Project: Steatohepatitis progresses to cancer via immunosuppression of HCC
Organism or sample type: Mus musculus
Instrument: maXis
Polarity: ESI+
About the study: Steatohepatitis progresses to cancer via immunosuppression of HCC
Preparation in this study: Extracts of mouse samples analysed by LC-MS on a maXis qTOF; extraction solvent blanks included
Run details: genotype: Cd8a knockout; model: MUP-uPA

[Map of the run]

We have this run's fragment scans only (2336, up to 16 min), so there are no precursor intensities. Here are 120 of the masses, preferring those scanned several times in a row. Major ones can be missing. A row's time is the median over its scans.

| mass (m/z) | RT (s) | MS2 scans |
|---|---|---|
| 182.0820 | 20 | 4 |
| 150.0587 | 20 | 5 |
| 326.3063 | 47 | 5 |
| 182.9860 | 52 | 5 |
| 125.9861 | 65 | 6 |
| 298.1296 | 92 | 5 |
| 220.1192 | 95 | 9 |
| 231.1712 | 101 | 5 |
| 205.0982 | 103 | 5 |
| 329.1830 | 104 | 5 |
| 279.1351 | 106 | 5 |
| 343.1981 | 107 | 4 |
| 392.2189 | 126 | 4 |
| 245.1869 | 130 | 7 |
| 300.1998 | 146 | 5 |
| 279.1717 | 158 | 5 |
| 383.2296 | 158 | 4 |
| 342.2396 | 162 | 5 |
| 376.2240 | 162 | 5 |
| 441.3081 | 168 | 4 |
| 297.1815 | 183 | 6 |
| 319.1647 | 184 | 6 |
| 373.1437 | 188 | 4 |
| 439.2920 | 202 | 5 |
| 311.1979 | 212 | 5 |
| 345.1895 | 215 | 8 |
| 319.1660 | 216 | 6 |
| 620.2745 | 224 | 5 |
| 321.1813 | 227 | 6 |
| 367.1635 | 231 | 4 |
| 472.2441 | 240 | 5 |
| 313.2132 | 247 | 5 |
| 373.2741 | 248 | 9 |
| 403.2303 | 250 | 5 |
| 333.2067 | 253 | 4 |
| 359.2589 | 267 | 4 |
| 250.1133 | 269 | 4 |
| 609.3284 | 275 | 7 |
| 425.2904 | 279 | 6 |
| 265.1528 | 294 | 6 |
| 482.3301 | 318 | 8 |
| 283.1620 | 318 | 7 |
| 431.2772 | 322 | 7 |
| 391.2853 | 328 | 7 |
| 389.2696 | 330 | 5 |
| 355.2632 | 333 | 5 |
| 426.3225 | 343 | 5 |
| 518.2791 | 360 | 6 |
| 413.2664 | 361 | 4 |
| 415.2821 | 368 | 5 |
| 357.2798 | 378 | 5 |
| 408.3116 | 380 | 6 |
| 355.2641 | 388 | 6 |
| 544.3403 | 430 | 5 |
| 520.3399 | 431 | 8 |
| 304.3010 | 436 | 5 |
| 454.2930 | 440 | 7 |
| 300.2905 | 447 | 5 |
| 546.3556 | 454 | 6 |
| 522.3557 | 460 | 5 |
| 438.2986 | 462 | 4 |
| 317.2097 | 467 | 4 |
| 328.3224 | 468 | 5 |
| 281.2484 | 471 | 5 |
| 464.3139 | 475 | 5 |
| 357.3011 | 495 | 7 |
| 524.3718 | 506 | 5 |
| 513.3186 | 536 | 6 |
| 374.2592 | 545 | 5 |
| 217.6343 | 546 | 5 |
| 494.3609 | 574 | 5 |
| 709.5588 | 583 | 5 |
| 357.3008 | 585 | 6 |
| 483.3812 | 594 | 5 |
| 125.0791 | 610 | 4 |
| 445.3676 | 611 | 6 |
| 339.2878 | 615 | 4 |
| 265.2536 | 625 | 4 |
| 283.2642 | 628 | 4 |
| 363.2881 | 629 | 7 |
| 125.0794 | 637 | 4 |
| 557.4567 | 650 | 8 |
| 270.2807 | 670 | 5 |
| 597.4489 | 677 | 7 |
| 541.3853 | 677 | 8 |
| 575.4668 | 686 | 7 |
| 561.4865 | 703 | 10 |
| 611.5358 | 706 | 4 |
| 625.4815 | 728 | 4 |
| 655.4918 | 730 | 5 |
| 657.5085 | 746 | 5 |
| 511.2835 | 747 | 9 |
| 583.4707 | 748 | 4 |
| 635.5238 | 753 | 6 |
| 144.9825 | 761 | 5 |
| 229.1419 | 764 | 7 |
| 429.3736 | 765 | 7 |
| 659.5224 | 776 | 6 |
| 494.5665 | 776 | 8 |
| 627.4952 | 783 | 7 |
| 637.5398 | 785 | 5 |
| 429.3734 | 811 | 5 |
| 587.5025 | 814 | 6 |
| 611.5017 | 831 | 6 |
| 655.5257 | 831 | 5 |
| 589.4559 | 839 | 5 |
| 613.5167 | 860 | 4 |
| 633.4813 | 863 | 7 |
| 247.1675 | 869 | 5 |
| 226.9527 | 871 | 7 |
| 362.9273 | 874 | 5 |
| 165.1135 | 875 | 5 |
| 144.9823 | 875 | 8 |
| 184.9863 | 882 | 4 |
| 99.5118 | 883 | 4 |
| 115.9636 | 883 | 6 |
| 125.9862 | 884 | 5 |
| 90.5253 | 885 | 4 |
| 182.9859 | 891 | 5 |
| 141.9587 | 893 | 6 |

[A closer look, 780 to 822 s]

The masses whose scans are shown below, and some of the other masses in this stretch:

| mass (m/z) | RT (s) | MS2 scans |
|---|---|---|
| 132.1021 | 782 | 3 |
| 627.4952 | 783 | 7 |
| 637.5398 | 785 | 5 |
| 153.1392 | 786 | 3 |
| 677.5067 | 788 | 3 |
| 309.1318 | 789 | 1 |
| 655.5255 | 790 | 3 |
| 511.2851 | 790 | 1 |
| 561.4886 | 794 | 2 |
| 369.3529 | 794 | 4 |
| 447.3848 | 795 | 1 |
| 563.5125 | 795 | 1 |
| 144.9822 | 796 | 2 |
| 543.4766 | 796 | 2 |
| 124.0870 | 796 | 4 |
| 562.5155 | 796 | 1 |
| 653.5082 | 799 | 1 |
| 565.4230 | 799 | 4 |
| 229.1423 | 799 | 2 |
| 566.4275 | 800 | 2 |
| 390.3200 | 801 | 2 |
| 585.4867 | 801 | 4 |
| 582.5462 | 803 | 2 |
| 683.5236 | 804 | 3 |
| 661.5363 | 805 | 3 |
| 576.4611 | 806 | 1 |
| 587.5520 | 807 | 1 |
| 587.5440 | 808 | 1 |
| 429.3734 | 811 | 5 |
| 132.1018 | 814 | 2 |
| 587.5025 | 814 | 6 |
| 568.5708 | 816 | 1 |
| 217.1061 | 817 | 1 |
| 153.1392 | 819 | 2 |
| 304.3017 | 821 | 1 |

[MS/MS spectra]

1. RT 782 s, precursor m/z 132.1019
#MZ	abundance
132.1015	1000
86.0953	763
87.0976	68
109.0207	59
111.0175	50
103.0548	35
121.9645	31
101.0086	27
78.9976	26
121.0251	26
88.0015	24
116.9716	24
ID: [M+H]+ of C6H13NO2; a weak lead is Leucine, CC(C)CC(N)C(=O)O or something close to it. Likely class: Carboxylic acids and derivatives. This scan alone may not settle the call.
Peak formulas, by exact mass:
132.1015: C6H14NO2+ (precursor)
86.0953: C5H12N+ (CH2O2 lost)

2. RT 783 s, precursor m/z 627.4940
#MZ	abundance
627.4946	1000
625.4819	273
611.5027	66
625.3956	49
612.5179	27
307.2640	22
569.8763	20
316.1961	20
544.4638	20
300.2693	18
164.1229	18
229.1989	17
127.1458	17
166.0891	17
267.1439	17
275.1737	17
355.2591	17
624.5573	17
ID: Best ion formula, uncertain: C40H67O5+. This scan alone may not settle the call.

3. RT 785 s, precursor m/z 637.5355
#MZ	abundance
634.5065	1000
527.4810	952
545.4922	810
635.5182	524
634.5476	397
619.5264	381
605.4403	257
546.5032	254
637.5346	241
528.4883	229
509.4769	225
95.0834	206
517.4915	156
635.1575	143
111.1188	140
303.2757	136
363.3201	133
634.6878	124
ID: Best ion formula, uncertain: C39H73O6+. This scan alone may not settle the call.

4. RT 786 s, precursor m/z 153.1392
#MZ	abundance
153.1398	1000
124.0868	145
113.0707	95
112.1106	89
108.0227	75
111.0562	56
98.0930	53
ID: Best ion formula, uncertain: C9H17N2+. This scan alone may not settle the call.

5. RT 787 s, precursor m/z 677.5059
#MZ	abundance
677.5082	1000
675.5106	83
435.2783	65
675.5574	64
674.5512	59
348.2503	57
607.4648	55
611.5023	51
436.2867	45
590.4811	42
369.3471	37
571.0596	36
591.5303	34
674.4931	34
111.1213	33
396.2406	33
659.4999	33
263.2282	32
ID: C37H70N2NaO7+; most likely C37H70N2O7 as [M+Na]+. No structure assigned. This scan alone may not settle the call.
Peak formulas, by exact mass:
677.5082: C37H70N2NaO7+ (precursor)
659.4999: C37H68N2NaO6+ (H2O lost)
590.4811: C36H64NO5+
435.2783: C22H40N2NaO5+
396.2406: C21H34NO6+
Structure candidates for C37H70N2O7 [M+Na]+, most likely first:
0.39 CC(C)CCCCCCCCCCCC(=O)OC(CCCCCCCCCCCC(C)C)CC(=O)NCC(=O)NC(CO)C(=O)O
0.09 NAGlySer 15:0/17:0, CCCCCCCCCCCCCCC(=O)OC(CCCCCCCC)CCCCCCCC(=O)NCC(=O)NC(CO)C(=O)O
0.05 CCCC(C)CCCCCCCCCC(CC(=O)NCC(=O)NC(CO)C(=O)O)OC(=O)CCCCCCCCCCCC(C)C
0.47 not listed

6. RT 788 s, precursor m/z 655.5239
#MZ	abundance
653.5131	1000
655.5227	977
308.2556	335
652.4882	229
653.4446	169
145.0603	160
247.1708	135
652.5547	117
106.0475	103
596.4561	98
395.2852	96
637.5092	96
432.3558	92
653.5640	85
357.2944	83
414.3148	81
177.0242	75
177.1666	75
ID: Appears at about the same time as scan 5, and the two masses fit one molecule, C37H70N2O7, as [M+Na]+ there and [M+H]+ here. That would make the ion C37H71N2O7+.

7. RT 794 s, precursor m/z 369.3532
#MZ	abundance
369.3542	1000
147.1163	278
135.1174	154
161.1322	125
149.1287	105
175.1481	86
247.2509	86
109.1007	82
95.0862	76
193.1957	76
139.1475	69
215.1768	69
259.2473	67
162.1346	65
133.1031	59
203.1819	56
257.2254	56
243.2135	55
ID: The ion is C27H45+.
Peak formulas, by exact mass:
369.3542: C27H45+ (precursor)
257.2254: C19H29+
193.1957: C14H25+
175.1481: C13H19+
161.1322: C12H17+
147.1163: C11H15+
139.1475: C10H19+
135.1174: C10H15+
109.1007: C8H13+
95.0862: C7H11+
Structure candidates, most likely first:
0.10 Cholesterol, CC(C)CCCC(C)C1CCC2C3CC=C4CC(O)CCC4(C)C3CCC12C as [M+H-H2O]+
0.03 CC(C)=CCCC(C)C1CCC2C3CC=C4CCCCC4(C)C3CCC12C as [M+H]+
0.87 not listed

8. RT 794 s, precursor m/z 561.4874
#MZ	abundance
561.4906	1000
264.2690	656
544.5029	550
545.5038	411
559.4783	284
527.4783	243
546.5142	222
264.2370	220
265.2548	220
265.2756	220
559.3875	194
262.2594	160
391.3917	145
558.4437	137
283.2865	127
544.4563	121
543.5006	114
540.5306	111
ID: Best ion formula, uncertain: C36H65O4+. This scan alone may not settle the call. Much of the strong signal is not assigned to this ion.

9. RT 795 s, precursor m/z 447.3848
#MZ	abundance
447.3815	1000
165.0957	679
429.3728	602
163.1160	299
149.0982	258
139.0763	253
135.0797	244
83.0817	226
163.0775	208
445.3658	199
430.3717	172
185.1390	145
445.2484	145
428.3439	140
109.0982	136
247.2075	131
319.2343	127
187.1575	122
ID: Best ion formula, uncertain: C29H51O3+. Much of the strong signal is not assigned to this ion.

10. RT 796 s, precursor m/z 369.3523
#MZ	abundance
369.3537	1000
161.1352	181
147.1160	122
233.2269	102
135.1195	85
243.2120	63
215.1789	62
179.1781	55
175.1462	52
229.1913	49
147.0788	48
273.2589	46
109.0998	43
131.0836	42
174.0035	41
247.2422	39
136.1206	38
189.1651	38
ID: The ion is C27H45+.

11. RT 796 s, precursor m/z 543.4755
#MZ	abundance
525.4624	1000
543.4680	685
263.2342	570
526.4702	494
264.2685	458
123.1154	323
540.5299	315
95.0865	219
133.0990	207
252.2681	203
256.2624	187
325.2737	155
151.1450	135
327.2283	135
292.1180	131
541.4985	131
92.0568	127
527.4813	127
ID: Precursor loses H2O to 525.4624. Formula candidates: C31H63N2O5+ 0.82. If right, neutral C31H62N2O5, [M+H]+. Under C31H63N2O5+: fragments: 525.4624 C31H61N2O4+, 325.2737 C20H37O3+, 264.2685 C18H34N+, 256.2624 C16H34NO+, 252.2681 C17H34N+, 123.1154 C9H15+, 95.0865 C7H11+.

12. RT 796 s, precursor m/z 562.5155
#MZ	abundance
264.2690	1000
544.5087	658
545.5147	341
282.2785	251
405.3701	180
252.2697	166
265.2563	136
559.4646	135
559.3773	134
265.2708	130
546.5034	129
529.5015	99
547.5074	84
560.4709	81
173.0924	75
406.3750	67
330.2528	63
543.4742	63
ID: C36H68NO3+; most likely C36H67NO3 as [M+H]+. No structure assigned.
Peak formulas, by exact mass:
544.5087: C36H66NO2+ (H2O lost)
405.3701: C27H49O2+
282.2785: C18H36NO+
264.2690: C18H34N+
252.2697: C17H34N+

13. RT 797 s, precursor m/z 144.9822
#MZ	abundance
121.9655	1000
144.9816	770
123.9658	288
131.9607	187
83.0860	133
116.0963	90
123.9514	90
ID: Likely inorganic or metal-containing ion.

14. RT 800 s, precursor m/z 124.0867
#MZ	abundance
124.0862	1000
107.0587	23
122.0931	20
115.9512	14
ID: C6H10N3+; most likely C6H9N3 as [M+H]+. No structure assigned.

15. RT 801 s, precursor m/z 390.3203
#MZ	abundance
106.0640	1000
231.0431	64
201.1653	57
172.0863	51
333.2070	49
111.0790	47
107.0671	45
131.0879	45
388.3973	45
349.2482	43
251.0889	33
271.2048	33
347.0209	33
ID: Formula candidates: C21H44NO5+ 0.23.

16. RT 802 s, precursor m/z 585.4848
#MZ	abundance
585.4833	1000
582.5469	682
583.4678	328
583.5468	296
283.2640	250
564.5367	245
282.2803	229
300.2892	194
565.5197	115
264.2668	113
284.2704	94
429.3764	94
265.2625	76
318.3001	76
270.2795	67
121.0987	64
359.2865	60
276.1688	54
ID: Best ion formula, uncertain: C38H65O4+. This scan alone may not settle the call. Much of the strong signal is not assigned to this ion.

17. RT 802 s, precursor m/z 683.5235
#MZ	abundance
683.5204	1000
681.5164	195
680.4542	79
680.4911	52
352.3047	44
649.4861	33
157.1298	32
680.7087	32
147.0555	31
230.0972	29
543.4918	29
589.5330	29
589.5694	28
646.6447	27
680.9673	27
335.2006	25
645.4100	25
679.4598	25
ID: Not annotated.

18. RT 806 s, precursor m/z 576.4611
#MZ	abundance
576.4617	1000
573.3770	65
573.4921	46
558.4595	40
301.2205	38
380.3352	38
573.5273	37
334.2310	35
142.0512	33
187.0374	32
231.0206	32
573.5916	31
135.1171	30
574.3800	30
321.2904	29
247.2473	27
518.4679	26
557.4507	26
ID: Best ion formula, uncertain: C33H63NNaO5+. Another ion of the same compound would help confirm this.

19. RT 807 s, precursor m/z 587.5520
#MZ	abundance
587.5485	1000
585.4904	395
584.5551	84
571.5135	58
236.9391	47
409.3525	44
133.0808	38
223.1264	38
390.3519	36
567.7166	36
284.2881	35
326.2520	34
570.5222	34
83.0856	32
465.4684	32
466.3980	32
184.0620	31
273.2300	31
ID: Best ion formula, uncertain: C36H72N2NaO2+. Another ion of the same compound would help confirm this.

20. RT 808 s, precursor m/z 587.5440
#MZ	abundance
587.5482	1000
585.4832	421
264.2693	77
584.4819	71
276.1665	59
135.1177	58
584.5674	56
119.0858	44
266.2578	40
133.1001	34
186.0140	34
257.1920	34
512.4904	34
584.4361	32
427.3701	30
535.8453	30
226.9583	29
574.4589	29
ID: Best ion formula, uncertain: C36H72N2NaO2+. Another ion of the same compound would help confirm this.

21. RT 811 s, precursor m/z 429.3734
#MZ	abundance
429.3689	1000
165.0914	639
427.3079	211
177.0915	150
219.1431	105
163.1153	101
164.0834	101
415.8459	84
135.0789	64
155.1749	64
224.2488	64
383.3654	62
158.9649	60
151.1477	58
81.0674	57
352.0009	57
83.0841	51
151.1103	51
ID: The ion is C29H49O2+.
Peak formulas, by exact mass:
429.3689: C29H49O2+ (precursor)
383.3654: C28H47+ (CH2O2 lost)
177.0915: C11H13O2+
165.0914: C10H13O2+
151.1477: C11H19+
151.1103: C10H15O+
135.0789: C9H11O+
83.0841: C6H11+

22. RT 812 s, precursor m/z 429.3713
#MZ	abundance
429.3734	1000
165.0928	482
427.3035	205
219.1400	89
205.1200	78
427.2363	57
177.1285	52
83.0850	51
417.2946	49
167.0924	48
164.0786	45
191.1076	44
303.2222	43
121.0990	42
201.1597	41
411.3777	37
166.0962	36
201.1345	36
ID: Best ion formula, uncertain: C29H49O2+.

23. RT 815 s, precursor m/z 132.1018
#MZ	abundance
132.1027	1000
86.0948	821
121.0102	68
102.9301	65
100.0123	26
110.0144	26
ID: C6H14NO2+; most likely C6H13NO2 as [M+H]+. No structure assigned.
Peak formulas, by exact mass:
132.1027: C6H14NO2+ (precursor)
86.0948: C5H12N+ (CH2O2 lost)

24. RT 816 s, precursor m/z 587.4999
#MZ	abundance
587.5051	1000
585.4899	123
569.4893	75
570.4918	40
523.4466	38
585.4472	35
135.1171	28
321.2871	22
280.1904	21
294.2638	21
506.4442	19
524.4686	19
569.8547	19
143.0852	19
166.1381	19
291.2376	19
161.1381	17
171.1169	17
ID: Best ion formula, uncertain: C38H67O4+. This scan alone may not settle the call.

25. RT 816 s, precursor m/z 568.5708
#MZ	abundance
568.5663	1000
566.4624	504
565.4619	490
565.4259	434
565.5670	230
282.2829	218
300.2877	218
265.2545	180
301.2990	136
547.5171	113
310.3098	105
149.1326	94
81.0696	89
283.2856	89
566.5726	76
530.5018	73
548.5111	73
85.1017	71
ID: Best ion formula, uncertain: C36H74NO3+. This scan alone may not settle the call. Much of the strong signal is not assigned to this ion.

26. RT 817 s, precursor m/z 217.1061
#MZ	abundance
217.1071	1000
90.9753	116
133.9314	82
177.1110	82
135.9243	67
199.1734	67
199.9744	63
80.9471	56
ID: Likely inorganic or metal-containing ion. This scan alone may not settle the call.

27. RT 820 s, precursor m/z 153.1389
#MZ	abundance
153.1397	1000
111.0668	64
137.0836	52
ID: Best ion formula, uncertain: C9H17N2+. This scan alone may not settle the call.

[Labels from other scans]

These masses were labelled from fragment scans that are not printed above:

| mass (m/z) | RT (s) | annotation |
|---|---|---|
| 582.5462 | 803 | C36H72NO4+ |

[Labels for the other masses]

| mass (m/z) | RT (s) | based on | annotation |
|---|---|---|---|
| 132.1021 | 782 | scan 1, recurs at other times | tentatively Leucine or an isomer, C6H13NO2 [M+H]+ (perhaps background, or a peak's tail) |
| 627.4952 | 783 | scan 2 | tentatively C40H67O5+ |
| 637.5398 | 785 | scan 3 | tentatively C39H73O6+ |
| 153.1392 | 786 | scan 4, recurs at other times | tentatively C9H17N2+ (perhaps background, or a peak's tail) |
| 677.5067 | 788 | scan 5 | probably C37H70N2O7 [M+Na]+ |
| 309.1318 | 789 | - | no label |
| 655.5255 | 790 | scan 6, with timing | probably [M+H]+ of the molecule that gives 677.5067 (C37H70N2O7) |
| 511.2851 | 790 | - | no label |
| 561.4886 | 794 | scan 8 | tentatively C36H65O4+ (the spectrum may be mixed) |
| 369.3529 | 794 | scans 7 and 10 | C27H45+ |
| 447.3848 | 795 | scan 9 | tentatively C29H51O3+ (the spectrum may be mixed) |
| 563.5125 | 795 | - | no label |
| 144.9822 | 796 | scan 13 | probably an inorganic or metal-containing ion |
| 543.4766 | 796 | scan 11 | no label |
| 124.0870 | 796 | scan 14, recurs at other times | probably C6H9N3 [M+H]+ (perhaps background, or a peak's tail) |
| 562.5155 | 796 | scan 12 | probably C36H67NO3 [M+H]+ |
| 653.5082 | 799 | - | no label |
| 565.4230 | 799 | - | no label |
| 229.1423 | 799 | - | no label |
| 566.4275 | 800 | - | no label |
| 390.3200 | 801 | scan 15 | no label |
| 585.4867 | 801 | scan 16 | tentatively C38H65O4+ (the spectrum may be mixed) |
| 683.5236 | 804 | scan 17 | no label |
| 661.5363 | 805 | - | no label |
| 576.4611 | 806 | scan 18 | tentatively C33H63NNaO5+ |
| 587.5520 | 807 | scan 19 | tentatively C36H72N2NaO2+ |
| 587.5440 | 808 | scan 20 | tentatively C36H72N2NaO2+ |
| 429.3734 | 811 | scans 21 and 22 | C29H49O2+ |
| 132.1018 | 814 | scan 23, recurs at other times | probably C6H13NO2 [M+H]+ (perhaps background, or a peak's tail) |
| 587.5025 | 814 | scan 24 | tentatively C38H67O4+ |
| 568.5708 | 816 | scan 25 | tentatively C36H74NO3+ (the spectrum may be mixed) |
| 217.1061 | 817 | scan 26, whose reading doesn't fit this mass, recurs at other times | no label (perhaps background, or a peak's tail) |
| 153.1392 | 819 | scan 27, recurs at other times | tentatively C9H17N2+ (perhaps background, or a peak's tail) |
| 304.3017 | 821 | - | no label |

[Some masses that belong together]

- At 788 s, 2 masses probably come from one molecule, C37H70N2O7: 677.5067 [M+Na]+ and 655.5255 [M+H]+.